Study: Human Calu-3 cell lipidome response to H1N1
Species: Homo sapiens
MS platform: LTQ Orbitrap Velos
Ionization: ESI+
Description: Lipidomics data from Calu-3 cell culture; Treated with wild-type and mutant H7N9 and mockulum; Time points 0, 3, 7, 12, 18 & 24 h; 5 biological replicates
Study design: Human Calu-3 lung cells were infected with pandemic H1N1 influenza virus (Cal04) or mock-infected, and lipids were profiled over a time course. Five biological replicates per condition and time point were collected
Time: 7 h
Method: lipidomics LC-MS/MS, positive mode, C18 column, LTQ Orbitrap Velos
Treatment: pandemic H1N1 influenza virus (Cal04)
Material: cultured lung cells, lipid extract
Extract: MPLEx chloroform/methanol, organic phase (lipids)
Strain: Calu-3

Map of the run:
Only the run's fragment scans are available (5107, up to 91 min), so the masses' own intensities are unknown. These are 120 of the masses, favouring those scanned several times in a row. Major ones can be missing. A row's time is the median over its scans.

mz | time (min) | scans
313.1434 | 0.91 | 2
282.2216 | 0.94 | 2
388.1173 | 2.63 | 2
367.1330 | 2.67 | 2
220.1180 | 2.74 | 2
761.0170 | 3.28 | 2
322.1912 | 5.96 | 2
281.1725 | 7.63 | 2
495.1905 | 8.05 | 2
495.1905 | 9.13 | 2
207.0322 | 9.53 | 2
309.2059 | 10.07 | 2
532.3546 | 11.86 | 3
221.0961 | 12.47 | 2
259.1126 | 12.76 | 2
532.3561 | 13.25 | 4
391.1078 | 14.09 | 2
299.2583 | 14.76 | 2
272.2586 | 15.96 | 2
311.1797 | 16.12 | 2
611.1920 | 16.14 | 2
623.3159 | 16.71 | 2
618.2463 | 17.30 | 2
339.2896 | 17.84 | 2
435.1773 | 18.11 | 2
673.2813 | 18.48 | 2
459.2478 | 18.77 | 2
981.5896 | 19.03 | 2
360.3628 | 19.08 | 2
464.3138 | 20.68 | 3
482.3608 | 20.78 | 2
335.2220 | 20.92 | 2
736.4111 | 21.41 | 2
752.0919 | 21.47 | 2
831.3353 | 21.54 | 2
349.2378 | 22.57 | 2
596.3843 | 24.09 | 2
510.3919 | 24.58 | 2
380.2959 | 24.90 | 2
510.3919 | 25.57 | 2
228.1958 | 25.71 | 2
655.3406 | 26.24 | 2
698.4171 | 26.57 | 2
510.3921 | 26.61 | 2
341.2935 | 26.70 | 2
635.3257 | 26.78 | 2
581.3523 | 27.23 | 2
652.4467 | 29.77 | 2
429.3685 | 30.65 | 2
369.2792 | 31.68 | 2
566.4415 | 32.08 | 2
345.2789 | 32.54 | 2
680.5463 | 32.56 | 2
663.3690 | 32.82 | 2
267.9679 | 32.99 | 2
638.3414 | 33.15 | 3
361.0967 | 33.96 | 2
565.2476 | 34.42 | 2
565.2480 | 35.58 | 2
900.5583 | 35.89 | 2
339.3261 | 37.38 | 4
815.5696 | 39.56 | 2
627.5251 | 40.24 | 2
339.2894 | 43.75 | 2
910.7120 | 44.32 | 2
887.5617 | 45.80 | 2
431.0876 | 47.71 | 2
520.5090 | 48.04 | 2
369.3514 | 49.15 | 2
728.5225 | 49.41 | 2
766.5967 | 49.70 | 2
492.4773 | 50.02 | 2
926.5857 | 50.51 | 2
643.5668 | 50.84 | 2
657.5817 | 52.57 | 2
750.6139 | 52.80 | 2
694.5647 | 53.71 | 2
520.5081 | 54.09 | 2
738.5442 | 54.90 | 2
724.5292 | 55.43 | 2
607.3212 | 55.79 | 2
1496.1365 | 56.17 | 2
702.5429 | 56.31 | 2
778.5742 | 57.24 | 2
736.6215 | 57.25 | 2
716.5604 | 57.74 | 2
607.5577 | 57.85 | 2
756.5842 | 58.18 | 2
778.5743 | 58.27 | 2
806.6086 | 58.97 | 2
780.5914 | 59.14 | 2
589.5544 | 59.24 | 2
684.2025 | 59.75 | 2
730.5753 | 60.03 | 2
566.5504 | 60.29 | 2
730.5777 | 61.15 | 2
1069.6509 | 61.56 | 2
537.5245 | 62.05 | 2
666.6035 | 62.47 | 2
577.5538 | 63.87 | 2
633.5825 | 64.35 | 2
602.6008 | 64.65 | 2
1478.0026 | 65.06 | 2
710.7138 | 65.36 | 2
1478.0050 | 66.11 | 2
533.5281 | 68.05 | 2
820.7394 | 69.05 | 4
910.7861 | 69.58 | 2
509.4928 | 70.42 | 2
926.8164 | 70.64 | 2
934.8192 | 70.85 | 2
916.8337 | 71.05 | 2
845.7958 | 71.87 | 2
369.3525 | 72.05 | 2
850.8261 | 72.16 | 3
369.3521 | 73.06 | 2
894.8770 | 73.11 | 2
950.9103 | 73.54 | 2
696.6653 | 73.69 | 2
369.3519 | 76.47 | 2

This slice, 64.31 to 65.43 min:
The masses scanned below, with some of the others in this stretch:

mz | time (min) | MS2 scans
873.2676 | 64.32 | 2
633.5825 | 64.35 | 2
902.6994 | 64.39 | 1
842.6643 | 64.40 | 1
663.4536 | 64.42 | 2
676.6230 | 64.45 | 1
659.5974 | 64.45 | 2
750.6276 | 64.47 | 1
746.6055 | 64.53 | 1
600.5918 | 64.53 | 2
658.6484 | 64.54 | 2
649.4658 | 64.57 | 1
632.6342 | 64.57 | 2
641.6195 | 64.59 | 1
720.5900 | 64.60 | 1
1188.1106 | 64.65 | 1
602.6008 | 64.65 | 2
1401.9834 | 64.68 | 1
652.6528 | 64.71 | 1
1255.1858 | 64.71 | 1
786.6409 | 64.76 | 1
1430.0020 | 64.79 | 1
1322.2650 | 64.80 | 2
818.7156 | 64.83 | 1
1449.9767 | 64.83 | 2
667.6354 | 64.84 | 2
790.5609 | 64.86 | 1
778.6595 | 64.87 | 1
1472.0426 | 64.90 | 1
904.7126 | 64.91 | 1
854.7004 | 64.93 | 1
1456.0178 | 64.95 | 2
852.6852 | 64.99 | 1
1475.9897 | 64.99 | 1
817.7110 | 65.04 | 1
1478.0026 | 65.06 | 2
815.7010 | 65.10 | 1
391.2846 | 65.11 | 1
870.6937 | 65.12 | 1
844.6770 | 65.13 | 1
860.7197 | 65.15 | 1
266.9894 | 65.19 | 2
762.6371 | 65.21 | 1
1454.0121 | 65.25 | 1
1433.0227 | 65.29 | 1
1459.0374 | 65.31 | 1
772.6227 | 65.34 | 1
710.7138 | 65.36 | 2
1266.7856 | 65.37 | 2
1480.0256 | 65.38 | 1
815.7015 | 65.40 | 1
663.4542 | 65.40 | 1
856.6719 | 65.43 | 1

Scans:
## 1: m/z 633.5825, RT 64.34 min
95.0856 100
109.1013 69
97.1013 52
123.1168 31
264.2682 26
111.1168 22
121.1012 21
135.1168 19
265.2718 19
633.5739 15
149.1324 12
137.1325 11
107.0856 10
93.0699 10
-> Best ion formula, uncertain: C41H77O4+. A better scan would help confirm this. Confidence 0.77.
Peak formulas, by exact mass:
m/z 633.5739 precursor
m/z 149.1324 C11H17+
m/z 137.1325 C10H17+
m/z 135.1168 C10H15+
m/z 123.1168 C9H15+
m/z 121.1012 C9H13+
m/z 111.1168 C8H15+
m/z 109.1013 C8H13+
m/z 107.0856 C8H11+
m/z 97.1013 C7H13+
m/z 95.0856 C7H11+
m/z 93.0699 C7H9+

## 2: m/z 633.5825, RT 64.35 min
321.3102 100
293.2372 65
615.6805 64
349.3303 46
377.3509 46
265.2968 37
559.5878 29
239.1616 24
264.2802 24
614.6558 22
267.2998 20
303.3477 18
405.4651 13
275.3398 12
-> Best ion formula, uncertain: C41H77O4+. A better scan would help confirm this.

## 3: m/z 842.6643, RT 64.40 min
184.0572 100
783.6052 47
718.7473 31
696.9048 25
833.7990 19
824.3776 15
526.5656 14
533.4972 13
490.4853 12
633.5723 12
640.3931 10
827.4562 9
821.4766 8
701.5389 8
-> Best ion formula, uncertain: C48H93NO8P+. A better scan would help confirm this.

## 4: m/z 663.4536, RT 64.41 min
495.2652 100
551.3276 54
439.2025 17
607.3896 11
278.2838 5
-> Level 2: Tris(2,4-di-tert-butylphenyl)phosphate | C42H63O4P | [M+H]+ | CC(C)(C)c1ccc(OP(=O)(Oc2ccc(C(C)(C)C)cc2C(C)(C)C)Oc2ccc(C(C)(C)C)cc2C(C)(C)C)c(C(C)(C)C)c1. Compound class: Organic acids and derivatives / Organic phosphoric acids and derivatives.
Peak formulas, by exact mass:
m/z 607.3896 C38H56O4P+ (C4H8 lost)
m/z 551.3276 C34H48O4P+
m/z 495.2652 C30H40O4P+
m/z 439.2025 C26H32O4P+

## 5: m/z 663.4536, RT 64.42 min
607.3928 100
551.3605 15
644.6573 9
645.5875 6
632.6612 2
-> Likely Tris(2,4-di-tert-butylphenyl)phosphate, CC(C)(C)c1ccc(OP(=O)(Oc2ccc(C(C)(C)C)cc2C(C)(C)C)Oc2ccc(C(C)(C)C)cc2C(C)(C)C)c(C(C)(C)C)c1 (C42H63O4P, [M+H]+). A better scan would help confirm this. Confidence 0.74.
Peak formulas, by exact mass:
m/z 607.3928 C38H56O4P+ (C4H8 lost)
Chance of each structure for C42H63O4P [M+H]+:
74% Tris(2,4-di-tert-butylphenyl)phosphate, CC(C)(C)c1ccc(OP(=O)(Oc2ccc(C(C)(C)C)cc2C(C)(C)C)Oc2ccc(C(C)(C)C)cc2C(C)(C)C)c(C(C)(C)C)c1
4% tris(3,5-ditert-butylphenyl) phosphate, CC(C)(C)c1cc(OP(=O)(Oc2cc(C(C)(C)C)cc(C(C)(C)C)c2)Oc2cc(C(C)(C)C)cc(C(C)(C)C)c2)cc(C(C)(C)C)c1
22% none of these

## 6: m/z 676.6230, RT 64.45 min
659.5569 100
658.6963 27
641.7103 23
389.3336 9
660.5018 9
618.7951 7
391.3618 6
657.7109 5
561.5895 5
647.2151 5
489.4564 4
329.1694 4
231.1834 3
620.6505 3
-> Best ion formula, uncertain: C43H82NO4+. A better scan would help confirm this. Some main peaks are unassigned, so the spectrum may be mixed.

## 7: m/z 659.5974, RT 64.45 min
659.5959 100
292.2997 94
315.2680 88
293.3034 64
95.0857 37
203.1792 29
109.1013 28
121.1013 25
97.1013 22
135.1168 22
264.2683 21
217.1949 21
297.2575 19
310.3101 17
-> The ion is C43H79O4+. A better scan would help confirm this. Confidence 0.97.
Peak formulas, by exact mass:
m/z 659.5959 precursor
m/z 315.2680 C22H35O+
m/z 297.2575 C22H33+
m/z 217.1949 C16H25+
m/z 203.1792 C15H23+
m/z 135.1168 C10H15+
m/z 121.1013 C9H13+
m/z 109.1013 C8H13+
m/z 97.1013 C7H13+
m/z 95.0857 C7H11+

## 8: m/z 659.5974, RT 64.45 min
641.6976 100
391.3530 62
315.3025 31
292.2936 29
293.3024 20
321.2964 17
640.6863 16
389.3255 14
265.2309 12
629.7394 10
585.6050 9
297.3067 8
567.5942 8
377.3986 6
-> The ion is C43H79O4+. A better scan would help confirm this. Some main peaks are unassigned, so the spectrum may be mixed.

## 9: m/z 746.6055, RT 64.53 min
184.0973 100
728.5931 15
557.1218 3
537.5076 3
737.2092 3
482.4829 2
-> Best ion formula, uncertain: C42H85NO7P+. Confidence 0.81.
Peak formulas, by exact mass:
m/z 728.5931 C42H83NO6P+ (H2O lost)
m/z 184.0973 C9H14NO3+

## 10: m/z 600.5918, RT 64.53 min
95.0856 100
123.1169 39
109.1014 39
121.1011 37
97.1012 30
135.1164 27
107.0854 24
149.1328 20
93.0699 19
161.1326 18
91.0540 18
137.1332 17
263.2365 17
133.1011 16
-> Tentative formulas, best first: C37H78NO4+ 0.79. If C37H78NO4+: assigned product ions: 263.2365 C18H31O+, 161.1326 C12H17+, 149.1328 C11H17+, 137.1332 C10H17+, 135.1164 C10H15+, 133.1011 C10H13+, 123.1169 C9H15+, 121.1011 C9H13+, 109.1014 C8H13+, 107.0854 C8H11+, 97.1012 C7H13+, 95.0856 C7H11+, 93.0699 C7H9+, 91.0540 C7H7+.

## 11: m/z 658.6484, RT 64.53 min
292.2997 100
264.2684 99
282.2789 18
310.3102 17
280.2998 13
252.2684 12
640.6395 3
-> ceramide; Cer 44:2;O2; C44H85NO3; [M+H-H2O]+. Sum composition; the individual chains are not resolved.
Peak formulas, by exact mass:
m/z 310.3102 C20H40NO+
m/z 292.2997 C20H38N+
m/z 282.2789 C18H36NO+
m/z 280.2998 C19H38N+
m/z 264.2684 C18H34N+
m/z 252.2684 C17H34N+

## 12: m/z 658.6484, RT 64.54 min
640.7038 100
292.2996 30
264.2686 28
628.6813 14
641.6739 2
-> The ion is C44H84NO2+. A better scan would help confirm this. Some main peaks are unassigned, so the spectrum may be mixed.

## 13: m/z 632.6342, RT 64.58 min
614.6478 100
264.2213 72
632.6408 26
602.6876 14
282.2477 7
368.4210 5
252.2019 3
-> The ion is C42H82NO2+. A better scan would help confirm this. Some main peaks are unassigned, so the spectrum may be mixed.

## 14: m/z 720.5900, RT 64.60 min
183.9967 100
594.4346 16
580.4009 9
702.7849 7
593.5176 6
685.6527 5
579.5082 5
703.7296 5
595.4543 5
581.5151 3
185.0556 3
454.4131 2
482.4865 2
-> Best ion formula, uncertain: C40H83NO7P+. A better scan would help confirm this. Some main peaks are unassigned, so the spectrum may be mixed.

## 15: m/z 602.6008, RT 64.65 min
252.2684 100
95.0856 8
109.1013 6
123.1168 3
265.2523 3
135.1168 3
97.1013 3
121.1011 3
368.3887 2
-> By mass alone: 109.1013 C8H13+, 95.0856 C7H11+.

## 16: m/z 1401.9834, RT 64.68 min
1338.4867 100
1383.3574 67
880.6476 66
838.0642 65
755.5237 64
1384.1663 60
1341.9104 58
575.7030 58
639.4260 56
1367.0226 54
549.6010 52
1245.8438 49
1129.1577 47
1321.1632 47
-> Best ion formula, uncertain: C77H143O17P2+. This ion alone may not settle the call. Some main peaks are unassigned, so the spectrum may be mixed.

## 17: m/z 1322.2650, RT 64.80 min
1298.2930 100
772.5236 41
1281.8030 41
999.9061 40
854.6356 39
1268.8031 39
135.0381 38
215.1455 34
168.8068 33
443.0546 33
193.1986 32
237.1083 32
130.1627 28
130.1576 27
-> Best ion formula, uncertain: C84H166N2NaO6+. This ion alone may not settle the call.

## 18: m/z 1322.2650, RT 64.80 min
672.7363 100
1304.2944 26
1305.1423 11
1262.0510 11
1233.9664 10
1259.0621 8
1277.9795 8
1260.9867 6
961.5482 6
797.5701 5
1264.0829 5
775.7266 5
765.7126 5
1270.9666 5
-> Best ion formula, uncertain: C84H166N2NaO6+. This ion alone may not settle the call.

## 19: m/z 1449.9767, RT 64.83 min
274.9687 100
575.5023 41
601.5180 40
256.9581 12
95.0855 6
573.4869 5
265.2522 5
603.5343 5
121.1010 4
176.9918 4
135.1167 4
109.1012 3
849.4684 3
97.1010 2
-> Best ion formula, uncertain: C79H144NaO17P2+. Confidence 0.64.
Peak formulas, by exact mass:
m/z 274.9687 C3H10NaO9P2+
m/z 265.2522 C18H33O+
m/z 256.9581 C3H8NaO8P2+
m/z 95.0855 C7H11+

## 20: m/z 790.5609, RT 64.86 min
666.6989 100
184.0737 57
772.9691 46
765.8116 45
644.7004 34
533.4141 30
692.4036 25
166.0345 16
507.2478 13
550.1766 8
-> Best ion formula, uncertain: C42H81NO10P+.

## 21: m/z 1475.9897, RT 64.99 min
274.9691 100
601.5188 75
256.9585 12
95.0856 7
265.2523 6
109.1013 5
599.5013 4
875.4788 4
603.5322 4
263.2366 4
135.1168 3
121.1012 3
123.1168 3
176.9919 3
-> Best ion formula, uncertain: C81H146NaO17P2+. Confidence 0.71. Class: Glycerophospholipids.
Peak formulas, by exact mass:
m/z 274.9691 C3H10NaO9P2+
m/z 265.2523 C18H33O+
m/z 256.9585 C3H8NaO8P2+
m/z 109.1013 C8H13+
m/z 95.0856 C7H11+

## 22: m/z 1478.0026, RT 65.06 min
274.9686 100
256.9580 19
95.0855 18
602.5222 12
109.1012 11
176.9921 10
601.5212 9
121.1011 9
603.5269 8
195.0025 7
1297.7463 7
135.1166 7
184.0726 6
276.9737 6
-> Tentatively the lipid CL 72:5 (C81H148O17P2, [M+Na]+). A better scan would help confirm this. Confidence 0.53.
Peak formulas, by exact mass:
m/z 274.9686 C3H10NaO9P2+
m/z 256.9580 C3H8NaO8P2+
m/z 195.0025 C3H9NaO6P+
m/z 176.9921 C3H7NaO5P+
m/z 135.1166 C10H15+
m/z 121.1011 C9H13+
m/z 109.1012 C8H13+
m/z 95.0855 C7H11+

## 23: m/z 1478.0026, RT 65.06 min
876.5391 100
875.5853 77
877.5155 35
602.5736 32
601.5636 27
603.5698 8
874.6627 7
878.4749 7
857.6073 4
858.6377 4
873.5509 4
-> Best ion formula, uncertain: C81H148NaO17P2+. A better scan would help confirm this. Some main peaks are unassigned, so the spectrum may be mixed.

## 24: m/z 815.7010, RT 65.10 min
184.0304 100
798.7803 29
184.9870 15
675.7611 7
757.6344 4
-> Tentatively the lipid SM 42:1;O2 (C47H95N2O6P, [M+H]+). Confidence 0.61.

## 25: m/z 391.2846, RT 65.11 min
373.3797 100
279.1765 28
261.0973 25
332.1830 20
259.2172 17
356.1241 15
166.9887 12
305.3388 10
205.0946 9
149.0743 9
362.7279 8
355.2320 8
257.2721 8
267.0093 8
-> Best ion formula, uncertain: C24H39O4+. A better scan would help confirm this. Some main peaks are unassigned, so the spectrum may be mixed.

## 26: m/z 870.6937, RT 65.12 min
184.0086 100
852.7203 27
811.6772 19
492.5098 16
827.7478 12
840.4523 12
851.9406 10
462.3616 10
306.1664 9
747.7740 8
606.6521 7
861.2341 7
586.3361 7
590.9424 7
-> Best ion formula, uncertain: C50H97NO8P+. A better scan would help confirm this.

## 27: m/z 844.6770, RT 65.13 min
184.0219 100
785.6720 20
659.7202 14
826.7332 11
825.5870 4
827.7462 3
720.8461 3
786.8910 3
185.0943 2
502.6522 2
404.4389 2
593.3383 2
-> Best ion formula, uncertain: C48H95NO8P+. A better scan would help confirm this.

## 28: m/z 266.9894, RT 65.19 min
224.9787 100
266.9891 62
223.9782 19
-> Likely inorganic or metal-containing ion. Confidence 0.80.

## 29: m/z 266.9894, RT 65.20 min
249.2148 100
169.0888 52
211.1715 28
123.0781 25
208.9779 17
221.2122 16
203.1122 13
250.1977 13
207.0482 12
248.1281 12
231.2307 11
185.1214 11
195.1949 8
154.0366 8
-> Likely inorganic or metal-containing ion. A better scan would help confirm this. Confidence 0.78.

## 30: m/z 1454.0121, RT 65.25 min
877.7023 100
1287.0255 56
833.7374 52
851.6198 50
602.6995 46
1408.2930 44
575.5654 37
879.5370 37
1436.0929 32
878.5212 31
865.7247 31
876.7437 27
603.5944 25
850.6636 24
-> Best ion formula, uncertain: C81H147O17P2+. This ion alone may not settle the call. Some main peaks are unassigned, so the spectrum may be mixed.

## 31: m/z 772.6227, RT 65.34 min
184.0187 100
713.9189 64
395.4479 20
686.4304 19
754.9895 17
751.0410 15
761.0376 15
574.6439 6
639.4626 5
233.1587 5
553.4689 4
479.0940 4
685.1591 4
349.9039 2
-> Best ion formula, uncertain: C44H87NO7P+. A better scan would help confirm this. Some main peaks are unassigned, so the spectrum may be mixed.

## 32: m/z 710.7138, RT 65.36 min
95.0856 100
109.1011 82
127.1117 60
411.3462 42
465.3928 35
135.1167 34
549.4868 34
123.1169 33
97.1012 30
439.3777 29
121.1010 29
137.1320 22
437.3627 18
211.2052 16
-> By mass alone: 137.1320 C10H17+, 135.1167 C10H15+, 127.1117 C8H15O+, 123.1169 C9H15+, 121.1010 C9H13+, 109.1011 C8H13+, 97.1012 C7H13+, 95.0856 C7H11+.

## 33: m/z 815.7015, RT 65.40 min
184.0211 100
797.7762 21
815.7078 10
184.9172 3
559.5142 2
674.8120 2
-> Best ion formula, uncertain: C47H96N2O6P+. A better scan would help confirm this. Some main peaks are unassigned, so the spectrum may be mixed.

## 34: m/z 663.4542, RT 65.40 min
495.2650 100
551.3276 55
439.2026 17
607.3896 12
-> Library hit: Tris(2,4-di-tert-butylphenyl)phosphate; C42H63O4P; [M+H]+; CC(C)(C)c1ccc(OP(=O)(Oc2ccc(C(C)(C)C)cc2C(C)(C)C)Oc2ccc(C(C)(C)C)cc2C(C)(C)C)c(C(C)(C)C)c1. Class: Organic phosphoric acids and derivatives.
Peak formulas, by exact mass:
m/z 607.3896 C38H56O4P+ (C4H8 lost)
m/z 551.3276 C34H48O4P+
m/z 495.2650 C30H40O4P+
m/z 439.2026 C26H32O4P+

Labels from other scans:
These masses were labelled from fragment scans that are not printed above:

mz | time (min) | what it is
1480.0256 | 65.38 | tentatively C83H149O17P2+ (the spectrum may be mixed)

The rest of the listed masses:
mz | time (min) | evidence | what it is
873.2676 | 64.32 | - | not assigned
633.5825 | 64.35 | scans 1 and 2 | tentatively C41H77O4+
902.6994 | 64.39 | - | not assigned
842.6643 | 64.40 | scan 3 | tentatively C48H93NO8P+
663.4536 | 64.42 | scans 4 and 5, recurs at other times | putatively Tris(2,4-di-tert-butylphenyl)phosphate, C42H63O4P [M+H]+, usually a lab contaminant (perhaps background, or a peak's tail)
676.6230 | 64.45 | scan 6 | tentatively C43H82NO4+ (the spectrum may be mixed)
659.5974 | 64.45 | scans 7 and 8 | probably C43H79O4+
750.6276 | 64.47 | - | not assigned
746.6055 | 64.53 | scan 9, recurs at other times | tentatively C42H85NO7P+ (perhaps background, or a peak's tail)
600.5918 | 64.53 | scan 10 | not assigned
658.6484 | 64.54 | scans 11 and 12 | Cer 44:2;O2, C44H85NO3 [M+H-H2O]+
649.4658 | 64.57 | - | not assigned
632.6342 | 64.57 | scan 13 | probably C42H82NO2+ (the spectrum may be mixed)
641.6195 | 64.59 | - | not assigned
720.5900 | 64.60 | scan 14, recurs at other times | tentatively C40H83NO7P+ (the spectrum may be mixed) (perhaps background, or a peak's tail)
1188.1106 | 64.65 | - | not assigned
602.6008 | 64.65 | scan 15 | not assigned
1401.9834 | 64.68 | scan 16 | tentatively C77H143O17P2+ (the spectrum may be mixed)
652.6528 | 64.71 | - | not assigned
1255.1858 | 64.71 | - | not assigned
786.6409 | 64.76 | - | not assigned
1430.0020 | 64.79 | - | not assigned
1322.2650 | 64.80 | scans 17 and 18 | tentatively C84H166N2NaO6+
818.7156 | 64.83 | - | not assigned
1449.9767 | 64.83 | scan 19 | tentatively C79H144NaO17P2+
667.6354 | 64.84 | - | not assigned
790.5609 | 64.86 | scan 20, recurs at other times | tentatively C42H81NO10P+ (perhaps background, or a peak's tail)
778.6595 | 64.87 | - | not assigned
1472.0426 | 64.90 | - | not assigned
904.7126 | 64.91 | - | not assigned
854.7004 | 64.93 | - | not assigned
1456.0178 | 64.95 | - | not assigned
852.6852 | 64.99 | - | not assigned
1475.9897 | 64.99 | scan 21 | tentatively C81H146NaO17P2+
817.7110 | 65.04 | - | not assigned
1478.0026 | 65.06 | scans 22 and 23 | tentatively CL 72:5, C81H148O17P2 [M+Na]+
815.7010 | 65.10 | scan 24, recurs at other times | tentatively SM 42:1;O2, C47H95N2O6P [M+H]+ (perhaps background, or a peak's tail)
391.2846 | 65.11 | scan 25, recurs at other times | tentatively C24H39O4+ (the spectrum may be mixed) (perhaps background, or a peak's tail)
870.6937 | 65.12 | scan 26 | tentatively C50H97NO8P+
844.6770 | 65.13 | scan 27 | tentatively C48H95NO8P+
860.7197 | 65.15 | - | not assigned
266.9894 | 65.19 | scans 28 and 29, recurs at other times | probably an inorganic or metal-containing ion (perhaps background, or a peak's tail)
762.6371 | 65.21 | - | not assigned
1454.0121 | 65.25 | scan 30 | tentatively C81H147O17P2+ (the spectrum may be mixed)
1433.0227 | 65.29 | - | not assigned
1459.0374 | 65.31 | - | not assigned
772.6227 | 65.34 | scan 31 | tentatively C44H87NO7P+ (the spectrum may be mixed)
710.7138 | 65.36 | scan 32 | not assigned
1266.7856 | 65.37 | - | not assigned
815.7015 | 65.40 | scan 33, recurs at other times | tentatively C47H96N2O6P+ (the spectrum may be mixed) (perhaps background, or a peak's tail)
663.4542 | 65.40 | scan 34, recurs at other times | putatively Tris(2,4-di-tert-butylphenyl)phosphate, C42H63O4P [M+H]+, usually a lab contaminant (perhaps background, or a peak's tail)
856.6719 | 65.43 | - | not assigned